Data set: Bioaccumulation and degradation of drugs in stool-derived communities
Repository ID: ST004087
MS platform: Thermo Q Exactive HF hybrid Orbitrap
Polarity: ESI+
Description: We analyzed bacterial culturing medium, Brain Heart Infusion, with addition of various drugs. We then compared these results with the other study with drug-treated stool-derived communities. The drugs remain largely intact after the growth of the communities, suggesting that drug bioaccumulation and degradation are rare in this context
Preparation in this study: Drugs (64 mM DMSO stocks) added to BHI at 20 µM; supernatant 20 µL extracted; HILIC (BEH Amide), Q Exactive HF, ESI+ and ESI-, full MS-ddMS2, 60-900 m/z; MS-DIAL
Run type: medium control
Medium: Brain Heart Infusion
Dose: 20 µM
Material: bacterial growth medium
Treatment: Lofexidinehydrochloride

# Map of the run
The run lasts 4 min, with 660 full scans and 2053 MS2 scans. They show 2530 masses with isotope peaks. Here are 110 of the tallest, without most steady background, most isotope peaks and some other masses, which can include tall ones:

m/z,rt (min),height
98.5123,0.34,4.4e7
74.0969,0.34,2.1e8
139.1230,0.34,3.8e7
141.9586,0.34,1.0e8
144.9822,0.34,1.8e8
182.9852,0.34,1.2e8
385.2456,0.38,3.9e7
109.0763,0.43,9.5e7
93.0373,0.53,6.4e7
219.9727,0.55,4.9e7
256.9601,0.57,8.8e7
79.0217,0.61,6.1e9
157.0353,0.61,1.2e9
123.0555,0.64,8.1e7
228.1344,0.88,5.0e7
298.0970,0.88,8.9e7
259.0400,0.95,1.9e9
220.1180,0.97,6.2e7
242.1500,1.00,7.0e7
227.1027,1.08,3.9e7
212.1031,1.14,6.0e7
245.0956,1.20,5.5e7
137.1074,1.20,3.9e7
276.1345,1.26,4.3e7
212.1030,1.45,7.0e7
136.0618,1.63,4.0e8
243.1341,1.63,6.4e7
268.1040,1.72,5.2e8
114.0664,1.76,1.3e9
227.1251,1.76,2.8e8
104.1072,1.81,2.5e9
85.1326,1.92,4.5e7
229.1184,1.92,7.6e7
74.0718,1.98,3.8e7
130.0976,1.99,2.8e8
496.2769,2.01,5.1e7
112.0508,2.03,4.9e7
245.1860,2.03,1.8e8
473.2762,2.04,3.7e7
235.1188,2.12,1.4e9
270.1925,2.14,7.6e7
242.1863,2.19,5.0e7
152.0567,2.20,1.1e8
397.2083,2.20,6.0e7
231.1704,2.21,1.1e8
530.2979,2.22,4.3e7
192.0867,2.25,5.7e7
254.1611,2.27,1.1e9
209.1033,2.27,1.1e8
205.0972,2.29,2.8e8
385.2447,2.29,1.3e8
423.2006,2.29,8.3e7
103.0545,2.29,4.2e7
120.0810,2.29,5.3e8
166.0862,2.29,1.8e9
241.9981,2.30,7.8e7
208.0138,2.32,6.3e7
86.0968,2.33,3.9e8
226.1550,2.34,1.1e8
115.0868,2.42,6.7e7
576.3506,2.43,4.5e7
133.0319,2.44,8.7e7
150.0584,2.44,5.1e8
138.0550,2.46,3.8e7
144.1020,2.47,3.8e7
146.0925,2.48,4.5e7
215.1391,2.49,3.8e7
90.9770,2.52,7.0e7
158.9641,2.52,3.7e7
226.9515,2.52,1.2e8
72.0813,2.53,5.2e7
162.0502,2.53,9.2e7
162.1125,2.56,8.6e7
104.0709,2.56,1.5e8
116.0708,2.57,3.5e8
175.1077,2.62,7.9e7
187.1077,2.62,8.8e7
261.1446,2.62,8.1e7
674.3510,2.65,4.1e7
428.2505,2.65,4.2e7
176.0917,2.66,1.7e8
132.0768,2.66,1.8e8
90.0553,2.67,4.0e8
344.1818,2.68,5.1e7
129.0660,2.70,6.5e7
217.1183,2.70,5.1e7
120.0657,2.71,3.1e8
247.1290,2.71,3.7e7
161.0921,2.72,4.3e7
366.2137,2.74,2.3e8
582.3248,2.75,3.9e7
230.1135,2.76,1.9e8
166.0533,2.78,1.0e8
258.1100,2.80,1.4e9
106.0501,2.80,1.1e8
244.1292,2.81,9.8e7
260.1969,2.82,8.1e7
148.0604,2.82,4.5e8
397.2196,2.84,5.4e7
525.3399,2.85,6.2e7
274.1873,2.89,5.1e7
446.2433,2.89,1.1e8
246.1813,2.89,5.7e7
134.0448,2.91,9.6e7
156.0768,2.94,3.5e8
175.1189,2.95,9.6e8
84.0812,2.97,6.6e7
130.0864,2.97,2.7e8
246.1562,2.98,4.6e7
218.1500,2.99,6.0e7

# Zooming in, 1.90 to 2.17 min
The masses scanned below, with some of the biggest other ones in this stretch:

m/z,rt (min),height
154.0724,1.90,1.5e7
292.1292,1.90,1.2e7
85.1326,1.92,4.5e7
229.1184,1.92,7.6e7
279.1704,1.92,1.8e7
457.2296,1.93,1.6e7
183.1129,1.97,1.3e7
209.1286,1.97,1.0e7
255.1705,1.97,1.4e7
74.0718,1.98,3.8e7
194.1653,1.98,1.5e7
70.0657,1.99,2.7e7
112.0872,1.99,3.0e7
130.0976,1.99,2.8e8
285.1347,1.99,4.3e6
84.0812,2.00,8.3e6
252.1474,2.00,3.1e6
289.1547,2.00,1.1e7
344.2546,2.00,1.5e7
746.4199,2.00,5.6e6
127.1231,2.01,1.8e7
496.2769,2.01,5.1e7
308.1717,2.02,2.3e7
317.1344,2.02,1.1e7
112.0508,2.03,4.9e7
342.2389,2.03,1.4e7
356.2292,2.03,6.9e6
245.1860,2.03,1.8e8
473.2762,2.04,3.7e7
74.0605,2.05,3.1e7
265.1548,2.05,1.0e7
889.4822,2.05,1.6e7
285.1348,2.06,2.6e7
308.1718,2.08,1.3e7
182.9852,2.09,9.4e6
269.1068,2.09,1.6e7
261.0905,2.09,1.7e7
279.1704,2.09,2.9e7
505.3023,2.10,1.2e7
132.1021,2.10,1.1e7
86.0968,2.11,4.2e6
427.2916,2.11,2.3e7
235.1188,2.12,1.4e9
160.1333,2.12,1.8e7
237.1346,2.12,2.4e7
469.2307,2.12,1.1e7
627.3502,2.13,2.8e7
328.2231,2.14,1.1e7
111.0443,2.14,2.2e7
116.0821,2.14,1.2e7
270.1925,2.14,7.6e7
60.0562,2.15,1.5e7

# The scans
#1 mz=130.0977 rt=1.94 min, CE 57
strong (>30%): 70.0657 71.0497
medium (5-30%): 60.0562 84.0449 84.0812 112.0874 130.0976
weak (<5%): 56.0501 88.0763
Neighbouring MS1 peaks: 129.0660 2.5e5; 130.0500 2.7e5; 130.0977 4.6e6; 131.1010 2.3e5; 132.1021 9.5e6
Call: C5H12N3O+; most likely C5H11N3O as [M+H]+. No structure assigned. Confidence 0.86.
Possible structures for C5H11N3O [M+H]+ (probability):
- 0.30 4-guanidinobutanal, N=C(N)NCCCC=O
- 0.15 2-hydroxypyrrolidine-1-carboximidamide, N=C(N)N1CCCC1O
- 0.55 not listed
Annotated peaks:
- 130.0976 C5H12N3O+ precursor
- 112.0874 C5H10N3+ (loss of H2O)
- 88.0763 C4H10NO+ (loss of CH2N2)
- 84.0449 C4H6NO+ (loss of CH6N2)
- 71.0497 C4H7O+ (loss of CH5N3)
- 70.0657 C4H8N+ (loss of CH4N2O)

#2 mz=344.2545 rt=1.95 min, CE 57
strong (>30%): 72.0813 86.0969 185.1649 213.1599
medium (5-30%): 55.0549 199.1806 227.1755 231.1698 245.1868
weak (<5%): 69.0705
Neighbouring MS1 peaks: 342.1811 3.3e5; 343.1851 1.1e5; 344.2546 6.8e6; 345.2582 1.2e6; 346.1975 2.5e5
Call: C17H34N3O4+; most likely C17H33N3O4 as [M+H]+. No structure assigned. Confidence 0.98.
Possible structures for C17H33N3O4 [M+H]+ (probability):
- 0.06 Val-Ile-Ile, CCC(C)C(NC(=O)C(NC(=O)C(N)C(C)C)C(C)CC)C(=O)O
- 0.04 Val-Ile-Leu, CCC(C)C(NC(=O)C(N)C(C)C)C(=O)NC(CC(C)C)C(=O)O
- 0.03 Val-Leu-Ile, CCC(C)C(NC(=O)C(CC(C)C)NC(=O)C(N)C(C)C)C(=O)O
- 0.87 not listed
Annotated peaks:
- 245.1868 C12H25N2O3+ (loss of C5H9NO)
- 227.1755 C12H23N2O2+ (loss of C5H11NO2)
- 213.1599 C11H21N2O2+ (loss of C6H13NO2)
- 199.1806 C11H23N2O+ (loss of C6H11NO3)
- 185.1649 C10H21N2O+ (loss of C7H13NO3)
- 86.0969 C5H12N+
- 72.0813 C4H10N+
- 69.0705 C5H9+
- 55.0549 C4H7+

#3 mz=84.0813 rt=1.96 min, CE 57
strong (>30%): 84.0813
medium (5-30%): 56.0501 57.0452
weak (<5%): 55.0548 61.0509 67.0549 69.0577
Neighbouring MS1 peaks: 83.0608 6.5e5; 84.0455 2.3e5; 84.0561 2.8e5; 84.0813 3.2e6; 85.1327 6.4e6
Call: Precursor loses NH3 to 67.0549, C2H4 to 56.0501. Fragments with one fitting formula: 67.0549 C5H7+, 56.0501 C3H6N+, 55.0548 C4H7+.

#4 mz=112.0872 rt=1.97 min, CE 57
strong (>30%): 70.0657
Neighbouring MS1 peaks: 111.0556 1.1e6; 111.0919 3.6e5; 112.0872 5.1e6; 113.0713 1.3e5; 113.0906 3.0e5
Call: Appears at about the same time as scan 1, and the two masses fit one molecule, C5H11N3O, as [M+H]+ there and [M+H-H2O]+ here. So this ion is probably C5H10N3+.
Possible structures for C5H9N3 [M+H]+ (probability):
- 0.30 2,5-dihydropyrrole-1-carboximidamide, N=C(N)N1CC=CC1
- 0.17 pyrrolidin-2-ylcyanamide, N#CNC1CCCN1
- 0.53 not listed
Annotated peaks:
- 70.0657 C4H8N+ (loss of CH2N2)

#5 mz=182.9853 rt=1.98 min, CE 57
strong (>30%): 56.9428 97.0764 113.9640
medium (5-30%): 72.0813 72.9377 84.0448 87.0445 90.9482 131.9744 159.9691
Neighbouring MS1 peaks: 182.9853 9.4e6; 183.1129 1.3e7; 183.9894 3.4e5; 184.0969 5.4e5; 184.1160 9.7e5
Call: Reads as iron adduct ion (FeC5H7N2O2+). Confidence 0.93. The spectrum may be mixed.

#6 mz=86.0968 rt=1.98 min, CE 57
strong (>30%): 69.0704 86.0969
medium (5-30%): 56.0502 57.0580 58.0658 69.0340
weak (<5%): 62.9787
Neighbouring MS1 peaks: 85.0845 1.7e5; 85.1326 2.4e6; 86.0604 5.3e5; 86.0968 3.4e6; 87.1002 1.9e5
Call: C5H12N+; most likely C5H11N as [M+H]+. No structure assigned. Confidence 0.79.
Possible structures for C5H11N [M+H]+ (probability):
- 0.15 pentan-2-imine, CCCC(C)=N
- 0.10 Piperidine, C1CCNCC1
- 0.75 not listed
Annotated peaks:
- 86.0969 C5H12N+ precursor
- 69.0704 C5H9+ (loss of NH3)
- 58.0658 C3H8N+ (loss of C2H4)
- 56.0502 C3H6N+ (loss of C2H6)

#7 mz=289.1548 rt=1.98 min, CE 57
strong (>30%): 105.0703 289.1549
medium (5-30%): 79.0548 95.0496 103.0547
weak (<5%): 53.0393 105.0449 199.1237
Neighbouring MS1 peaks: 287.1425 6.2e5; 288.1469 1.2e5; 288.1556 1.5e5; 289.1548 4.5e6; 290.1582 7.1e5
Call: C16H21N2O3+; most likely C16H20N2O3 as [M+H]+. No structure assigned. Confidence 0.72.
Annotated peaks:
- 289.1549 C16H21N2O3+ precursor
- 105.0703 C8H9+ (loss of C8H12N2O3)
- 103.0547 C8H7+ (loss of C8H14N2O3)
- 95.0496 C6H7O+ (loss of C10H14N2O2)
- 79.0548 C6H7+

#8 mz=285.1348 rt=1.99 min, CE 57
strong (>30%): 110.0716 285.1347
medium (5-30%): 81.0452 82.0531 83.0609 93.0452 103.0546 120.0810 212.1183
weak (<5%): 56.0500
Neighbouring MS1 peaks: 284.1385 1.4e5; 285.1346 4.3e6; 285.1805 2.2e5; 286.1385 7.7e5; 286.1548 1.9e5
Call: Tentatively CYCLO(-HIS-PHE), O=C1NC(Cc2cnc[nH]2)C(=O)NC1Cc1ccccc1 or a related isomer (C15H16N4O2, [M+H]+). Confidence 0.69.
Annotated peaks:
- 285.1347 C15H17N4O2+ precursor
- 212.1183 C13H14N3+ (loss of C2H3NO2)
- 120.0810 C8H10N+ (loss of C7H7N3O2)
- 110.0716 C5H8N3+ (loss of C10H9NO2)
- 103.0546 C8H7+ (loss of C7H10N4O2)
- 93.0452 C5H5N2+ (loss of C10H12N2O2)
- 83.0609 C4H7N2+
- 81.0452 C4H5N2+
- 56.0500 C3H6N+

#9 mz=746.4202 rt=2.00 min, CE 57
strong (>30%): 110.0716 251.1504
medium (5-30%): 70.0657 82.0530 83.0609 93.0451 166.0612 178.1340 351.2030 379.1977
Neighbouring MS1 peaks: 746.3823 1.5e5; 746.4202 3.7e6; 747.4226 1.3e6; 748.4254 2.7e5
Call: C35H56N9O9+; most likely C35H55N9O9 as [M+H]+. No structure assigned. Confidence 0.83.
Annotated peaks:
- 178.1340 C10H16N3+
- 166.0612 C7H8N3O2+
- 110.0716 C5H8N3+
- 93.0451 C5H5N2+
- 83.0609 C4H7N2+
- 70.0657 C4H8N+

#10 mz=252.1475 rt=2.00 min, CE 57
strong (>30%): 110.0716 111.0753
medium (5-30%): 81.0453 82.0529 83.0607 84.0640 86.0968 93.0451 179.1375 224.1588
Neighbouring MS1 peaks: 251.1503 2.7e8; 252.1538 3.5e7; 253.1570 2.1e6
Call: Fragments with one fitting formula: 110.0716 C5H8N3+, 93.0451 C5H5N2+, 86.0968 C5H12N+, 83.0607 C4H7N2+, 81.0453 C4H5N2+. Commonly read as 110.0716 (histidine immonium), 86.0968 (leucine or isoleucine immonium), though other structures fit. The spectrum may be mixed.

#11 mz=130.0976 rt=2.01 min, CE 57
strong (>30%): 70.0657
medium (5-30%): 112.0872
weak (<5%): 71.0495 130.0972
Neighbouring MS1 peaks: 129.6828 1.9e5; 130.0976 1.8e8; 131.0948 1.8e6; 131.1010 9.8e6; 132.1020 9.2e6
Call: C5H12N3O+; most likely C5H11N3O as [M+H]+. No structure assigned. Confidence 0.88.
Possible structures for C5H11N3O [M+H]+ (probability):
- 0.30 4-guanidinobutanal, N=C(N)NCCCC=O
- 0.15 2-hydroxypyrrolidine-1-carboximidamide, N=C(N)N1CCCC1O
- 0.55 not listed
Annotated peaks:
- 130.0972 C5H12N3O+ precursor
- 112.0872 C5H10N3+ (loss of H2O)
- 70.0657 C4H8N+ (loss of CH4N2O)

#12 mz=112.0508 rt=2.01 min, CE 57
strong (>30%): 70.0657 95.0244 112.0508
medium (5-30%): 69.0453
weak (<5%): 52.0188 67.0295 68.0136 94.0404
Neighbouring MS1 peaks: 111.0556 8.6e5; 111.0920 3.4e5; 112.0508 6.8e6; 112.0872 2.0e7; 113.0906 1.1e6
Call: Likely Cytosine, N=c1ccnc(O)[nH]1 (C4H5N3O, [M+H]+). The spectrum may be mixed.

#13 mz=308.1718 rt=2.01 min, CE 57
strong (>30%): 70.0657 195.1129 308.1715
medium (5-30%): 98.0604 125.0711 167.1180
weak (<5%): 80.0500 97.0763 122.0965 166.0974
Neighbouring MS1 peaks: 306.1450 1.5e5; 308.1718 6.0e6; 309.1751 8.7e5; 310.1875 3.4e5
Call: C14H22N5O3+; most likely C14H21N5O3 as [M+H]+. No structure assigned. Confidence 0.78.
Annotated peaks:
- 308.1715 C14H22N5O3+ precursor
- 195.1129 C10H15N2O2+ (loss of C4H7N3O)
- 167.1180 C9H15N2O+ (loss of C5H7N3O2)
- 125.0711 C6H9N2O+ (loss of C8H13N3O2)
- 122.0965 C8H12N+ (loss of C6H10N4O3)
- 98.0604 C5H8NO+
- 80.0500 C5H6N+
- 70.0657 C4H8N+

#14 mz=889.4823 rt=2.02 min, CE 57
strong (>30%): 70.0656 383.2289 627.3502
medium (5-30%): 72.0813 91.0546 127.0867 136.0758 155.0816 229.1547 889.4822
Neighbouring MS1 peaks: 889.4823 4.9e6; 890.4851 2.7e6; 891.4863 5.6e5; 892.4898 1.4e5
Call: Tentatively CCC(C)C(NC(=O)C1CCCN1C(=O)CNC(=O)C1CCCN1C(=O)C(Cc1ccccc1)NC(=O)C1CCCN1C(=O)C(Cc1ccc(O)cc1)NC(=O)C(N)C(C)C)C(=O)O or a related isomer (C46H64N8O10, [M+H]+). Confidence 0.52. Likely class: Carboxylic acids and derivatives.
Possible structures for C46H64N8O10 [M+H]+ (probability):
- 0.23 CCC(C)C(NC(=O)C1CCCN1C(=O)CNC(=O)C1CCCN1C(=O)C(Cc1ccccc1)NC(=O)C1CCCN1C(=O)C(Cc1ccc(O)cc1)NC(=O)C(N)C(C)C)C(=O)O
- 0.03 CCC(C)C(NC(=O)C1CCCN1C(=O)CNC(=O)C1CCCN1C(=O)C(Cc1ccccc1)NC(=O)C1CCCN1C(=O)C(NC(=O)C(N)Cc1ccc(O)cc1)C(C)C)C(=O)O (in silico)
- 0.74 not listed
Annotated peaks:
- 889.4822 C46H65N8O10+ precursor
- 383.2289 C17H35O9+
- 229.1547 C11H21N2O3+
- 155.0816 C7H11N2O2+
- 136.0758 C8H10NO+
- 127.0867 C6H11N2O+
- 91.0546 C7H7+
- 72.0813 C4H10N+
- 70.0656 C4H8N+

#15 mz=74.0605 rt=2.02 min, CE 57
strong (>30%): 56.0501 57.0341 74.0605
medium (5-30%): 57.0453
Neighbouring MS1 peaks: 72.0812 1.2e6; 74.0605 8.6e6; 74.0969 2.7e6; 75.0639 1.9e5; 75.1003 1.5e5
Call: Ion formula probably C3H8NO+. Confidence 0.83.
Possible structures for C3H7NO [M+H]+ (probability):
- 0.09 2-aminoprop-2-en-1-ol, C=C(N)CO
- 0.08 N-Methylacetamide, CNC(C)=O
- 0.07 Propanamide, CCC(N)=O
- 0.06 Aminoacetone, CC(=O)CN
- 0.06 3-aminoprop-2-en-1-ol, NC=CCO
- 0.64 not listed
Annotated peaks:
- 74.0605 C3H8NO+ precursor
- 57.0341 C3H5O+ (loss of NH3)
- 56.0501 C3H6N+ (loss of H2O)

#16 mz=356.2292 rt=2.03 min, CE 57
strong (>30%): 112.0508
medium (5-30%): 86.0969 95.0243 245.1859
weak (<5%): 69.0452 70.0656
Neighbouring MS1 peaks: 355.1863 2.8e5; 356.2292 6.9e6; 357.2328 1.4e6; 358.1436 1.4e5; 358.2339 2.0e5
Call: Candidate ion formulas, none certain: C16H30N5O4+, score 0.73. If right, neutral C16H29N5O4, [M+H]+. If C16H30N5O4+: assigned product ions: 245.1859 C12H25N2O3+, 112.0508 C4H6N3O+, 95.0243 C4H3N2O+, 86.0969 C5H12N+.

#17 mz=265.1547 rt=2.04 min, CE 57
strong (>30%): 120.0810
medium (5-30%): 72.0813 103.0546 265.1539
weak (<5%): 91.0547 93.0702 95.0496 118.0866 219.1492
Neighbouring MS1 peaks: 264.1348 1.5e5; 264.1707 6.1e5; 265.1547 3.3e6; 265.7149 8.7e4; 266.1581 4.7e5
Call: [M+H]+ of C14H20N2O3; probably Phenylalanylvaline, CC(C)C(NC(=O)C(N)Cc1ccccc1)C(=O)O or a near isomer. Confidence 0.78.
Annotated peaks:
- 265.1539 C14H21N2O3+ precursor
- 120.0810 C8H10N+ (loss of C6H11NO3)
- 103.0546 C8H7+ (loss of C6H14N2O3)
- 72.0813 C4H10N+ (loss of C10H11NO3)

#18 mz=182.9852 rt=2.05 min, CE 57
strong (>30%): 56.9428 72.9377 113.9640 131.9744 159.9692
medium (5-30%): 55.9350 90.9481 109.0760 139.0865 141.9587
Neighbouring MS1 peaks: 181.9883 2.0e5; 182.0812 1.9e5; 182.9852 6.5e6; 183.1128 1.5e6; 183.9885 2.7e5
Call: Likely inorganic or metal-containing ion. Confidence 0.80.

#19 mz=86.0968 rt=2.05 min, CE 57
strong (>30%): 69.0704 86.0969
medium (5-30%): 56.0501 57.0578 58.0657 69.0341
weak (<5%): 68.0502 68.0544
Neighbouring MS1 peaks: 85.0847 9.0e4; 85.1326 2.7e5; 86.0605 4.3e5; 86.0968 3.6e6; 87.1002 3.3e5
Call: C5H12N+; most likely C5H11N as [M+H]+. No structure assigned. Confidence 0.79.
Possible structures for C5H11N [M+H]+ (probability):
- 0.07 pentan-2-imine, CCCC(C)=N
- 0.07 Piperidine, C1CCNCC1
- 0.86 not listed
Annotated peaks:
- 86.0969 C5H12N+ precursor
- 69.0704 C5H9+ (loss of NH3)
- 58.0657 C3H8N+ (loss of C2H4)
- 56.0501 C3H6N+ (loss of C2H6)

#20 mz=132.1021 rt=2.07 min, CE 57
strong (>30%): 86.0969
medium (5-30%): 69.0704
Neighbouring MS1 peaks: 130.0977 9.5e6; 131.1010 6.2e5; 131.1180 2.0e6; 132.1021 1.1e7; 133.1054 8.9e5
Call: C6H14NO2+; most likely C6H13NO2 as [M+H]+. No structure assigned. Confidence 0.85.
Possible structures for C6H13NO2 [M+H]+ (probability):
- 0.15 Leucine, CC(C)CC(N)C(=O)O
- 0.04 Isoleucine, CCC(C)C(N)C(=O)O
- 0.04 Norleucine, CCCCC(N)C(=O)O
- 0.77 not listed
Annotated peaks:
- 86.0969 C5H12N+ (loss of CH2O2)
- 69.0704 C5H9+ (loss of CH5NO2)

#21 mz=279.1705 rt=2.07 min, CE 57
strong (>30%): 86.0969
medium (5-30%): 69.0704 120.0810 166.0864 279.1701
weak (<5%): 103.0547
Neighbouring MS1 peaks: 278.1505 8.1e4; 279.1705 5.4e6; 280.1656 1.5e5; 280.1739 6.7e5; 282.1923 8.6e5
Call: Tentatively H-Leu-Phe-OH, CC(C)CC(N)C(=O)NC(Cc1ccccc1)C(=O)O or a related isomer (C15H22N2O3, [M+H]+). Confidence 0.52. Likely class: Carboxylic acids and derivatives.
Annotated peaks:
- 279.1701 C15H23N2O3+ precursor
- 166.0864 C9H12NO2+ (loss of C6H11NO)
- 120.0810 C8H10N+ (loss of C7H13NO3)
- 86.0969 C5H12N+ (loss of C10H11NO3)
- 69.0704 C5H9+

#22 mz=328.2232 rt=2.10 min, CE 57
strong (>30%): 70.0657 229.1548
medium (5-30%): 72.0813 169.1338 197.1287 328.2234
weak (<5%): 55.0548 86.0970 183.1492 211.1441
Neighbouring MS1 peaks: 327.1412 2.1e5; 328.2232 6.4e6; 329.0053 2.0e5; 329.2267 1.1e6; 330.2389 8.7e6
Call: Tentatively Diprotin B, CC(C)CC(NC(=O)C1CCCN1C(=O)C(N)C(C)C)C(=O)O or a related isomer (C16H29N3O4, [M+H]+). Confidence 0.52. Likely class: Carboxylic acids and derivatives.
Possible structures for C16H29N3O4 [M+H]+ (probability):
- 0.30 Diprotin B, CC(C)CC(NC(=O)C1CCCN1C(=O)C(N)C(C)C)C(=O)O
- 0.11 CCC(C)C(NC(=O)C1CCCN1C(=O)C(N)C(C)C)C(=O)O
- 0.59 not listed
Annotated peaks:
- 328.2234 C16H30N3O4+ precursor
- 229.1548 C11H21N2O3+ (loss of C5H9NO)
- 197.1287 C10H17N2O2+ (loss of C6H13NO2)
- 169.1338 C9H17N2O+ (loss of C7H13NO3)
- 72.0813 C4H10N+
- 70.0657 C4H8N+

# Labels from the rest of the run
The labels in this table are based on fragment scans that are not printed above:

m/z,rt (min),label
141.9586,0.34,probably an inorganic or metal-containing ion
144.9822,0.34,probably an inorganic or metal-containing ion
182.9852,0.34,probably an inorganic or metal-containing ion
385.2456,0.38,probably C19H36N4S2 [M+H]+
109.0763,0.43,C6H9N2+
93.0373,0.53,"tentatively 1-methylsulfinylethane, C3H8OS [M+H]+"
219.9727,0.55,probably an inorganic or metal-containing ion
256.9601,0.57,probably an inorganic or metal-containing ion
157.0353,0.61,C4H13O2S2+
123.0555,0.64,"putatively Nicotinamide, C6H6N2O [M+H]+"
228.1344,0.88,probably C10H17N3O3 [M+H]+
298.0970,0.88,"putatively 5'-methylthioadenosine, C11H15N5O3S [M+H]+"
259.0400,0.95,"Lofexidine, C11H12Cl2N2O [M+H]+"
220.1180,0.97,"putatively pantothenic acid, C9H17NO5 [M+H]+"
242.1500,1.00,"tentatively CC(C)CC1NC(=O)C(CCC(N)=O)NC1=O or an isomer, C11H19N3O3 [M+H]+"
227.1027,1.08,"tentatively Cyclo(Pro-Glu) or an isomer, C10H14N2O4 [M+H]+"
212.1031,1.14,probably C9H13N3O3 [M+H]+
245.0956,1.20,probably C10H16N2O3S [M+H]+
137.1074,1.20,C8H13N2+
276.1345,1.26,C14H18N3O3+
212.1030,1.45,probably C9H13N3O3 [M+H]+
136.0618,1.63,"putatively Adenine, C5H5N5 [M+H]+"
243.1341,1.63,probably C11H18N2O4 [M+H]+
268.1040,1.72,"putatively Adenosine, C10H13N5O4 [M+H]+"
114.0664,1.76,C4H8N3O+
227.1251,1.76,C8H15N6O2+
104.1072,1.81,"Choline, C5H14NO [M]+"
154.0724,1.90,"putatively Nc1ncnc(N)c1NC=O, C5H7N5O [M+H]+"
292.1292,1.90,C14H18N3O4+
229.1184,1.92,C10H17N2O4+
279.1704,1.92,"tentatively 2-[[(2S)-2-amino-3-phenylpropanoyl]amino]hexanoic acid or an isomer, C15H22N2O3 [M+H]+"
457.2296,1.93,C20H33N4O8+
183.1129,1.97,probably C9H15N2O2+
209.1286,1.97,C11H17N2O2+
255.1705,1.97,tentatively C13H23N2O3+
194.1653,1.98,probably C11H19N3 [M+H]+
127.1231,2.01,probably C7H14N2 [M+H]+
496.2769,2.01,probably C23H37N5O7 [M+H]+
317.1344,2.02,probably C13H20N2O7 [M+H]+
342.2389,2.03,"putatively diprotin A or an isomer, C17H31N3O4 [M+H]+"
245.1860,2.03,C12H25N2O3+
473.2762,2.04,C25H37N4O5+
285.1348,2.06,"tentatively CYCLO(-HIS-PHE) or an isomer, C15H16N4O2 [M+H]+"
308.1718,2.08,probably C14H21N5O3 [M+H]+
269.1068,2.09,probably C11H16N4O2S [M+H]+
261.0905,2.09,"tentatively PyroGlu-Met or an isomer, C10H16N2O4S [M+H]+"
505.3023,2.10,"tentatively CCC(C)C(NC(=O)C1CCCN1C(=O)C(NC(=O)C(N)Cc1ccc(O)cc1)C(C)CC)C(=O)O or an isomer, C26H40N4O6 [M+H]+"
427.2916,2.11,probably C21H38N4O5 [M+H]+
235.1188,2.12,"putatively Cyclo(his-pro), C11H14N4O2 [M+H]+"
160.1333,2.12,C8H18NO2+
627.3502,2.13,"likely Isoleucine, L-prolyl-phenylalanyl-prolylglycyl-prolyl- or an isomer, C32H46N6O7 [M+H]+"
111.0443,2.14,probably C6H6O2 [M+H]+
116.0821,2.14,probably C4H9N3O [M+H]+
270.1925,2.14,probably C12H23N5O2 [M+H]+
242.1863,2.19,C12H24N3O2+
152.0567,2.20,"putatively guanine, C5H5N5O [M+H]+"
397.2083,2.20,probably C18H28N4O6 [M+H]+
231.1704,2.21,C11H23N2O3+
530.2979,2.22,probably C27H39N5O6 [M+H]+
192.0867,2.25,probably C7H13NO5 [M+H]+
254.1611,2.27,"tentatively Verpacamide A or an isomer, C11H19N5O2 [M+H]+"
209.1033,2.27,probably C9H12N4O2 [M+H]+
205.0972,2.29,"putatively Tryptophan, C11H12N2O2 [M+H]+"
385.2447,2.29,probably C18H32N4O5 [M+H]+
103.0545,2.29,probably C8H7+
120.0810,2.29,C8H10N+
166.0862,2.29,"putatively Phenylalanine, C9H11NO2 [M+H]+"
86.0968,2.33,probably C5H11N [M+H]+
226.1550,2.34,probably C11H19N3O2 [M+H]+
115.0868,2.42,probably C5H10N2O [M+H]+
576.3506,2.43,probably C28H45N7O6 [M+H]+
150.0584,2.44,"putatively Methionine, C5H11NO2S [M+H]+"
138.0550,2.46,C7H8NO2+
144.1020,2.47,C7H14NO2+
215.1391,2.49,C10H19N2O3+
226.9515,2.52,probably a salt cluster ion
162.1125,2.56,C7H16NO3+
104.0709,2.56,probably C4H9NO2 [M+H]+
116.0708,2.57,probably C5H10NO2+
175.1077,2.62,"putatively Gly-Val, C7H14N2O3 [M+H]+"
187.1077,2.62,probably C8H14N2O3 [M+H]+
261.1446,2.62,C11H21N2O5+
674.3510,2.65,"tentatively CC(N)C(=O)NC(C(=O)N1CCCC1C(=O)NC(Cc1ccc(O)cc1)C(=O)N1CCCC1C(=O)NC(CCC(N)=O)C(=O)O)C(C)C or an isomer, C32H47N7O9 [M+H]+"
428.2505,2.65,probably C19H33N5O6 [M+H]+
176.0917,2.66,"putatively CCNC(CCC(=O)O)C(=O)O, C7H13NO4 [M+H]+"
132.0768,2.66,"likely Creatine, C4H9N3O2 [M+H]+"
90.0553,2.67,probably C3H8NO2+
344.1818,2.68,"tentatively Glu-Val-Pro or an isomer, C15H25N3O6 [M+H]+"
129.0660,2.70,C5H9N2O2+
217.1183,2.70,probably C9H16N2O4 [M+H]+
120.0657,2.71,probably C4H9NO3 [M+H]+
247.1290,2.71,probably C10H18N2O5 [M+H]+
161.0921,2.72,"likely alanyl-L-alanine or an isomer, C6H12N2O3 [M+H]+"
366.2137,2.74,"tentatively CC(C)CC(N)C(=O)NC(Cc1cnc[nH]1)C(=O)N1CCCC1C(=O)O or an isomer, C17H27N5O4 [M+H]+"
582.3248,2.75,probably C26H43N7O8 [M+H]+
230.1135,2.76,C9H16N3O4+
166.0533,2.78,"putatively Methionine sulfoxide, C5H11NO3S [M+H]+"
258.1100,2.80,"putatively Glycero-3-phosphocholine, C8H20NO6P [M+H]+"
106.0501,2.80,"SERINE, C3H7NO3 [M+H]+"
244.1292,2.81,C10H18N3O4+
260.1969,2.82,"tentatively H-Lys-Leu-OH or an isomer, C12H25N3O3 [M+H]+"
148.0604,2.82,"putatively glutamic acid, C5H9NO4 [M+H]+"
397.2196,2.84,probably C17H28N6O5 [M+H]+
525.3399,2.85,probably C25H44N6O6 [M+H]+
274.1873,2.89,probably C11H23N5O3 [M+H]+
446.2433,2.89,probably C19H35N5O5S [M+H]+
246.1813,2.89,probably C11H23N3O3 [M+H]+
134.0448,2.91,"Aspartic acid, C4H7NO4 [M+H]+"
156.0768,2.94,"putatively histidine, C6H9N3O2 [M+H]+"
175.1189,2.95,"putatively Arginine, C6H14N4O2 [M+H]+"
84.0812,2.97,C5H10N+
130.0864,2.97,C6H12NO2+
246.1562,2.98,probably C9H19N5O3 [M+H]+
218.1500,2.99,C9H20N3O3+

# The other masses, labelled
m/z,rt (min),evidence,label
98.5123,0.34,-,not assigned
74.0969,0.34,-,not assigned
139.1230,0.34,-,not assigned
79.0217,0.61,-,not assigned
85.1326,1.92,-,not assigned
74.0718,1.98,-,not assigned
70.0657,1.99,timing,probably an in-source fragment of the molecule that gives 130.0976 (C5H11N3O)
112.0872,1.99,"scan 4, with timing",probably [M+H-H2O]+ of the molecule that gives 130.0976 (C5H11N3O)
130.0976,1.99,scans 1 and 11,probably C5H11N3O [M+H]+
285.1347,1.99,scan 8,"tentatively CYCLO(-HIS-PHE) or an isomer, C15H16N4O2 [M+H]+"
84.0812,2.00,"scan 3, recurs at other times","not assigned (perhaps background, or a peak's tail)"
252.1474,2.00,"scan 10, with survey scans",probably an isotope peak of 251.1503
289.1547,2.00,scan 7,probably C16H20N2O3 [M+H]+
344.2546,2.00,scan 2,probably C17H33N3O4 [M+H]+
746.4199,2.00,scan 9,probably C35H55N9O9 [M+H]+
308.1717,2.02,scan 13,probably C14H21N5O3 [M+H]+
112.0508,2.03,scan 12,"likely Cytosine, C4H5N3O [M+H]+ (the spectrum may be mixed)"
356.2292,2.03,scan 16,not assigned
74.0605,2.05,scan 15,tentatively C3H8NO+
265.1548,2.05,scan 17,"likely Phenylalanylvaline or an isomer, C14H20N2O3 [M+H]+"
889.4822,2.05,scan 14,"tentatively CCC(C)C(NC(=O)C1CCCN1C(=O)CNC(=O)C1CCCN1C(=O)C(Cc1ccccc1)NC(=O)C1CCCN1C(=O)C(Cc1ccc(O)cc1)NC(=O)C(N)C(C)C)C(=O)O or an isomer, C46H64N8O10 [M+H]+"
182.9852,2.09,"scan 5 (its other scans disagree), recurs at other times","probably an iron adduct ion (perhaps background, or a peak's tail)"
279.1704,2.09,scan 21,"tentatively H-Leu-Phe-OH or an isomer, C15H22N2O3 [M+H]+"
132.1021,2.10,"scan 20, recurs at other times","probably C6H13NO2 [M+H]+ (perhaps background, or a peak's tail)"
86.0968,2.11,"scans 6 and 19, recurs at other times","probably C5H11N [M+H]+ (perhaps background, or a peak's tail)"
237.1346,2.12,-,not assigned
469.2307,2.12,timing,probably [2M+H]+ of the molecule that gives 235.1188 (putatively Cyclo(his-pro))
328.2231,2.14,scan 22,"tentatively Diprotin B or an isomer, C16H29N3O4 [M+H]+"
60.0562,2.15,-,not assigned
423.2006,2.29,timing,probably [M+K]+ of the molecule that gives 385.2447 (C18H32N4O5)
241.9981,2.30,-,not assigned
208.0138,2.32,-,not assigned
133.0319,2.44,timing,probably [M+H-NH3]+ of the molecule that gives 150.0584 (putatively Methionine)
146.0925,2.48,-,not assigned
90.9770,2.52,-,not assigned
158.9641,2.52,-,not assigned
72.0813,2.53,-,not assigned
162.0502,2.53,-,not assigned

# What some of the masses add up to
- At 1.99 min, 3 masses probably come from one molecule, C5H11N3O: 130.0976 [M+H]+, 112.0872 [M+H-H2O]+ and 70.0657 fragment.
- At 2.12 min, 2 masses probably come from one molecule, putatively Cyclo(his-pro) (C11H14N4O2): 235.1188 [M+H]+ and 469.2307 [2M+H]+.
- At 2.29 min, 2 masses probably come from one molecule, C18H32N4O5: 385.2447 [M+H]+ and 423.2006 [M+K]+.
- At 2.44 min, 2 masses probably come from one molecule, putatively Methionine (C5H11NO2S): 150.0584 [M+H]+ and 133.0319 [M+H-NH3]+.